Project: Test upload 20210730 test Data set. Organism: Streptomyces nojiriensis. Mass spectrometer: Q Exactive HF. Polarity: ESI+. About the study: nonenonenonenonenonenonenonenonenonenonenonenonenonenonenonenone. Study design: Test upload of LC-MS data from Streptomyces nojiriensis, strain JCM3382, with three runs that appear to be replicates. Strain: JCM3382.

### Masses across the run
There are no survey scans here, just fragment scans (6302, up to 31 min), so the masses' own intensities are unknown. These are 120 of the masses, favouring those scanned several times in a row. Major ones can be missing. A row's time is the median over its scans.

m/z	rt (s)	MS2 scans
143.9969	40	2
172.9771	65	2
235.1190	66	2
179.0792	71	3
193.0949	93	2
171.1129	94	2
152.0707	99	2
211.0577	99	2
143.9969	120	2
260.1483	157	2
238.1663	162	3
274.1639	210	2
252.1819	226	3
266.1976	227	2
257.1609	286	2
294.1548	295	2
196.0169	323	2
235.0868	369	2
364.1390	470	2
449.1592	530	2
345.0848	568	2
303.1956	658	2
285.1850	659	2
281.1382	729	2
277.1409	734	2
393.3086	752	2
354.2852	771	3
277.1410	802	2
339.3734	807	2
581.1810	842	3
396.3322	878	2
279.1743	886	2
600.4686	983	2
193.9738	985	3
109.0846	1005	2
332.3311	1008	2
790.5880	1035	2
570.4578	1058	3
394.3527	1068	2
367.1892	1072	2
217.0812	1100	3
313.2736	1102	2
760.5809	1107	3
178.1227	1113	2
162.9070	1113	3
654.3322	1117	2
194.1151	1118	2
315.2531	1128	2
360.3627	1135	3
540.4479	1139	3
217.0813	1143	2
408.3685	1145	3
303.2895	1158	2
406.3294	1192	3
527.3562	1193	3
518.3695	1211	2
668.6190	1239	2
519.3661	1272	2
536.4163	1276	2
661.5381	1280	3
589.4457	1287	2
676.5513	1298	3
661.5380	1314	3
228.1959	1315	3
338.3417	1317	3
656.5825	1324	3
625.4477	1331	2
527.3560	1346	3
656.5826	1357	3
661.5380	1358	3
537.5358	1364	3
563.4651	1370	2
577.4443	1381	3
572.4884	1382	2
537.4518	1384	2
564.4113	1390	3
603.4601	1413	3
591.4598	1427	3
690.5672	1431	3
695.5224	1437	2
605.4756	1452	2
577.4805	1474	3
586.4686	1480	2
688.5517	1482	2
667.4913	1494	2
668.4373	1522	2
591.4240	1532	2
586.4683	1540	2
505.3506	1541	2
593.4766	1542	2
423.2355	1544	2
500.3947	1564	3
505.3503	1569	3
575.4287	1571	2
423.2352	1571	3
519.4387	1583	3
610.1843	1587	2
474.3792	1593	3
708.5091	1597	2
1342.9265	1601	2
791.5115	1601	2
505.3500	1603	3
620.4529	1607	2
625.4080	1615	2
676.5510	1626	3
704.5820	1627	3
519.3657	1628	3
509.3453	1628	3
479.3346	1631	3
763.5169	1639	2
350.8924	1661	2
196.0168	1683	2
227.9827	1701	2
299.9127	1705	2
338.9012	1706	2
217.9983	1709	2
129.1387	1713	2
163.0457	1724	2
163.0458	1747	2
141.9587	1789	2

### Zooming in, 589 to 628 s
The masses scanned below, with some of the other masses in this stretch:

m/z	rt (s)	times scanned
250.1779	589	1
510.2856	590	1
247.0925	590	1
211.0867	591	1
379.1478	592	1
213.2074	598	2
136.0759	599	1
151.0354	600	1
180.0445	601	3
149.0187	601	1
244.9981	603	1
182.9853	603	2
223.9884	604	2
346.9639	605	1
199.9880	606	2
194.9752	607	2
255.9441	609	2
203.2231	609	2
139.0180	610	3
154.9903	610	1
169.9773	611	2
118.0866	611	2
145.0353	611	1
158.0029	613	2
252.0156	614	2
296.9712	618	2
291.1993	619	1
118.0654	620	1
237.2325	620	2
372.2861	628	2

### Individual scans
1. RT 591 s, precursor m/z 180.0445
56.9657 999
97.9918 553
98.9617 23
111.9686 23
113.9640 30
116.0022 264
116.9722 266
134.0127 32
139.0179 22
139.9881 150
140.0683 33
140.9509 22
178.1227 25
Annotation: Likely calcium adduct ion: CaC6H10N3O+.

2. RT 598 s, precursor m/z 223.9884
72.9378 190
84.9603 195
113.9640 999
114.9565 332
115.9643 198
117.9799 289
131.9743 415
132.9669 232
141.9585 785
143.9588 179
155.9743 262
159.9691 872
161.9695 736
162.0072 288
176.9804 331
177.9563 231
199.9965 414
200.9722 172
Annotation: Likely inorganic or metal-containing ion.

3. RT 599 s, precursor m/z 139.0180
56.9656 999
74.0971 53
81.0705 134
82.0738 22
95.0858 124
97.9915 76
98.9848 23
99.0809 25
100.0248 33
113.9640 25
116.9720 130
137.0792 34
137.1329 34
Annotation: No confident formula. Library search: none.

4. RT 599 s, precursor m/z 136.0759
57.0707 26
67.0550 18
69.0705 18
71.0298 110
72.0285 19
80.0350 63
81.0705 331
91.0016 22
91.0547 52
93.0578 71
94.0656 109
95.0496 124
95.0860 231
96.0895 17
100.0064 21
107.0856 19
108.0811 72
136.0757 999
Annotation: Composition C8H10NO+; not identified further.
Peaks:
136.0757 precursor
108.0811 C7H10N+ loss of CO
95.0496 C6H7O+ loss of C2H3N
94.0656 C6H8N+ loss of C2H2O
93.0578 C6H7N+•
91.0547 C7H7+ loss of CH3NO
81.0705 C6H9+ loss of C2HNO
69.0705 C5H9+ loss of C3HNO
67.0550 C5H7+ loss of C3H3NO

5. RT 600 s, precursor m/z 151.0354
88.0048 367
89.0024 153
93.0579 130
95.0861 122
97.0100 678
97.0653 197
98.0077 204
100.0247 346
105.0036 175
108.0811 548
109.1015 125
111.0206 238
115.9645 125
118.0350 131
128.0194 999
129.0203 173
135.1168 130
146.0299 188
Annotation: No confident formula. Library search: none.

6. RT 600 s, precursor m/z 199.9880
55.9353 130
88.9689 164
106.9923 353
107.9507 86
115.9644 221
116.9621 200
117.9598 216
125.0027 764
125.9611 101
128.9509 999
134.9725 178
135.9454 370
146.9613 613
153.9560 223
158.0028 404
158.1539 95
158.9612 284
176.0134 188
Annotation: Likely iron adduct ion: FeC5H8N2O3+.

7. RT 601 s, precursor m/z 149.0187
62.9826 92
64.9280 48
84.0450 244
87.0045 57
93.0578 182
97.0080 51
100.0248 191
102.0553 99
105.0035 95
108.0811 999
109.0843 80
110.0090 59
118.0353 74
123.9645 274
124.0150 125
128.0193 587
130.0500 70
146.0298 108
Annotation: No confident formula. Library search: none.

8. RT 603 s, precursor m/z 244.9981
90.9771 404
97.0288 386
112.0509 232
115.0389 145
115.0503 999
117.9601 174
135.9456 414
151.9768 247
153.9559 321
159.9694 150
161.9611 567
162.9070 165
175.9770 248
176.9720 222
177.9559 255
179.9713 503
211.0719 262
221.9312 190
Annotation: Likely inorganic or metal-containing ion.

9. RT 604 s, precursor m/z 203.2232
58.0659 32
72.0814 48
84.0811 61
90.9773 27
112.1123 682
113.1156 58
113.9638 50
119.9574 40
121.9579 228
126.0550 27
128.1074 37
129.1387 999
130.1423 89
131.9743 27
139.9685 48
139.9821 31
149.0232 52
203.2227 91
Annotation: Likely Spermine, NCCCNCCCCNCCCN (C10H26N4, [M+H]+).
Peaks:
203.2227 precursor
129.1387 C7H17N2+ from *CCCCNCCCN
84.0811 C5H10N+
72.0814 C4H10N+ loss of C6H17N3
Ranked candidates for C10H26N4 [M+H]+:
Spermine, NCCCNCCCCNCCCN: 76%
other: 24%

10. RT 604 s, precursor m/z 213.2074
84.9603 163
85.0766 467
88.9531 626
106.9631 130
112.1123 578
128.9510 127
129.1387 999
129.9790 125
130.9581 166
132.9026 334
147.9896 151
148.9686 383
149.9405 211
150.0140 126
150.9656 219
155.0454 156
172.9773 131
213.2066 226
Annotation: Ion formula probably C11H25N4+. The call may need more than this one scan. Some main peaks are unassigned, so the spectrum may be mixed.

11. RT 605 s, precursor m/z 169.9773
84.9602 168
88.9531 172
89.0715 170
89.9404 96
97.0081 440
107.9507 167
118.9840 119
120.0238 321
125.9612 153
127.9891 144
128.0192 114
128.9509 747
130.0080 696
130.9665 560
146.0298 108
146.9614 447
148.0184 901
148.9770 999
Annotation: Likely iron adduct ion: FeC4H6N2O2+.

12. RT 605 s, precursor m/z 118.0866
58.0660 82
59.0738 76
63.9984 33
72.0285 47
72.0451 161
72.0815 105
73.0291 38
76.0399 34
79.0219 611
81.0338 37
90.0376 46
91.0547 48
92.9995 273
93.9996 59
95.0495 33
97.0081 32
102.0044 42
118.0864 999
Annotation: Ion formula probably C5H12NO2+. The call may need more than this one scan.

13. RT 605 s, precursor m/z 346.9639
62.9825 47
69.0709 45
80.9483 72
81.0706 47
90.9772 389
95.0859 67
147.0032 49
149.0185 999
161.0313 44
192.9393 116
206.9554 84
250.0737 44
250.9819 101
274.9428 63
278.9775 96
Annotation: Likely inorganic or metal-containing ion.

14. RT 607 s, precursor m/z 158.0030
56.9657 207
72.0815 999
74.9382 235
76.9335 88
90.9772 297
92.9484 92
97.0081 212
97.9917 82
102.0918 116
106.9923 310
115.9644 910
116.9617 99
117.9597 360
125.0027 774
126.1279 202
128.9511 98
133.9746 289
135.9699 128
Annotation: No confident formula. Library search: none.

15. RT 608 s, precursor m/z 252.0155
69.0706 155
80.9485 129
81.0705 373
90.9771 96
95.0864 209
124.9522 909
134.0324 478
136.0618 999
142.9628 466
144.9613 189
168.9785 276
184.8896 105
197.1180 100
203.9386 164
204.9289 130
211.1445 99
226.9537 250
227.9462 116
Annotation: No confident formula. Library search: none.

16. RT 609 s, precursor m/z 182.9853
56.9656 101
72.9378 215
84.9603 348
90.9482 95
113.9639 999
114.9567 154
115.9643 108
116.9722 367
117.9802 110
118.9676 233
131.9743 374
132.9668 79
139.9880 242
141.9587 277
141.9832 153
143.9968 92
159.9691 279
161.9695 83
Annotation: Likely inorganic or metal-containing ion.

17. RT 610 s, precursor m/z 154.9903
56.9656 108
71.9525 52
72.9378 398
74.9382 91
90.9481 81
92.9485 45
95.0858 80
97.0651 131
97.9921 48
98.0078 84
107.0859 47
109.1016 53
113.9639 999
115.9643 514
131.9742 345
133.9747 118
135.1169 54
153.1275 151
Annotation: Likely inorganic or metal-containing ion.

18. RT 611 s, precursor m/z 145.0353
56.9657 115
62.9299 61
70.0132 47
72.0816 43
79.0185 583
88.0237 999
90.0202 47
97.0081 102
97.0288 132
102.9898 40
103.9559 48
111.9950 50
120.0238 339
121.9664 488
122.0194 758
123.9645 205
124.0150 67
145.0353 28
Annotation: No confident formula. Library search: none.

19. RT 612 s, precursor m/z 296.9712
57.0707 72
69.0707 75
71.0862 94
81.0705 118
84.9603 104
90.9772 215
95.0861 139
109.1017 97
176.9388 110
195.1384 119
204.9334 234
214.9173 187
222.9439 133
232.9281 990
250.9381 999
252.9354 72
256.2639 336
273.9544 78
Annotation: By mass alone: 95.0861 C7H11+, 81.0705 C6H9+. No confident formula. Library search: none.

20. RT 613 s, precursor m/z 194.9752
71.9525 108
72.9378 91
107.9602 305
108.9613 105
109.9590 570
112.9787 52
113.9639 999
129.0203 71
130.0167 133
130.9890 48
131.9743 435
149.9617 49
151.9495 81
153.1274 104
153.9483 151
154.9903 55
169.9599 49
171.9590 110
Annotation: Likely inorganic or metal-containing ion.

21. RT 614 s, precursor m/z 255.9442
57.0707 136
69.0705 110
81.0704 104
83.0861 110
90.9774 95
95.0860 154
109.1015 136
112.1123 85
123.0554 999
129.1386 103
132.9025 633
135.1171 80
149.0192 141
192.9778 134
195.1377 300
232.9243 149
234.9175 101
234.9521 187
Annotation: No confident formula. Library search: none.

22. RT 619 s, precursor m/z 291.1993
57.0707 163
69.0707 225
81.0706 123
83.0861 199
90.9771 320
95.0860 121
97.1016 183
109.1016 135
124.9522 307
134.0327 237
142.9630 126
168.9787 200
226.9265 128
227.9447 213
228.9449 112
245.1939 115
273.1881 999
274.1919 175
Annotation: Precursor loses H2O to 273.1881, CH2O2 to 245.1939. By mass alone: 97.1016 C7H13+, 83.0861 C6H11+. No confident formula. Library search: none.

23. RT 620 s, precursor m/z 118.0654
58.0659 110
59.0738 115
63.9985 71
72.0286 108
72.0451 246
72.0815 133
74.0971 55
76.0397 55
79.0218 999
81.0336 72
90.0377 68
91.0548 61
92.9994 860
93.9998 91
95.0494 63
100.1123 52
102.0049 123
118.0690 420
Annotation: Ion formula probably C8H8N+. The call may need more than this one scan. Some main peaks are unassigned, so the spectrum may be mixed.

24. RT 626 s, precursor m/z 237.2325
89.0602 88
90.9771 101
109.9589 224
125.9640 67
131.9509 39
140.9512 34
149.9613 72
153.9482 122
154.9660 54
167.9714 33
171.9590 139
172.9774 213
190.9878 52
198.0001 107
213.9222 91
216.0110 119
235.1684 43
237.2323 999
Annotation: No confident formula. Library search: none.

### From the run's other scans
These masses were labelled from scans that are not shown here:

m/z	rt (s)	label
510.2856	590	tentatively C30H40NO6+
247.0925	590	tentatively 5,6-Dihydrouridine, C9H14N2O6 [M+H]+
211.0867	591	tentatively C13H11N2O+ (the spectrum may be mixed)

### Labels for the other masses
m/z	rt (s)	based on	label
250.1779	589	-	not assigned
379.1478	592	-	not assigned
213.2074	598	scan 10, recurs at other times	tentatively C11H25N4+ (the spectrum may be mixed) (perhaps background, or a peak's tail)
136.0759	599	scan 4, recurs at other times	C8H10NO+ (perhaps background, or a peak's tail)
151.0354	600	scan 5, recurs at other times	not assigned (perhaps background, or a peak's tail)
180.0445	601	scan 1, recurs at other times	probably a calcium adduct ion (perhaps background, or a peak's tail)
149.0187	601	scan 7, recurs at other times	not assigned (perhaps background, or a peak's tail)
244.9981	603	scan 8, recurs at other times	probably an inorganic or metal-containing ion (perhaps background, or a peak's tail)
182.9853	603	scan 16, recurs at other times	probably an inorganic or metal-containing ion (perhaps background, or a peak's tail)
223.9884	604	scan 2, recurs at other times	probably an inorganic or metal-containing ion (perhaps background, or a peak's tail)
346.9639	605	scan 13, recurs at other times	probably an inorganic or metal-containing ion (perhaps background, or a peak's tail)
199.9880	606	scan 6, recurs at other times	probably an iron adduct ion (perhaps background, or a peak's tail)
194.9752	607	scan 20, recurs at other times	probably an inorganic or metal-containing ion (perhaps background, or a peak's tail)
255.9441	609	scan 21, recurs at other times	not assigned (perhaps background, or a peak's tail)
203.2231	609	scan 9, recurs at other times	likely Spermine, C10H26N4 [M+H]+ (perhaps background, or a peak's tail)
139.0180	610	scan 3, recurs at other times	not assigned (perhaps background, or a peak's tail)
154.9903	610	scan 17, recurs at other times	probably an inorganic or metal-containing ion (perhaps background, or a peak's tail)
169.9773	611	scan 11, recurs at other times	probably an iron adduct ion (perhaps background, or a peak's tail)
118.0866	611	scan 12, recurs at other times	tentatively C5H12NO2+ (perhaps background, or a peak's tail)
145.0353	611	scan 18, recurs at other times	not assigned (perhaps background, or a peak's tail)
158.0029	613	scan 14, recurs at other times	not assigned (perhaps background, or a peak's tail)
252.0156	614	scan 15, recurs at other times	not assigned (perhaps background, or a peak's tail)
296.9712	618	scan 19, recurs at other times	not assigned (perhaps background, or a peak's tail)
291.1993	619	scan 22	not assigned
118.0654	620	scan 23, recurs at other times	tentatively C8H8N+ (the spectrum may be mixed) (perhaps background, or a peak's tail)
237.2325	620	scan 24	not assigned
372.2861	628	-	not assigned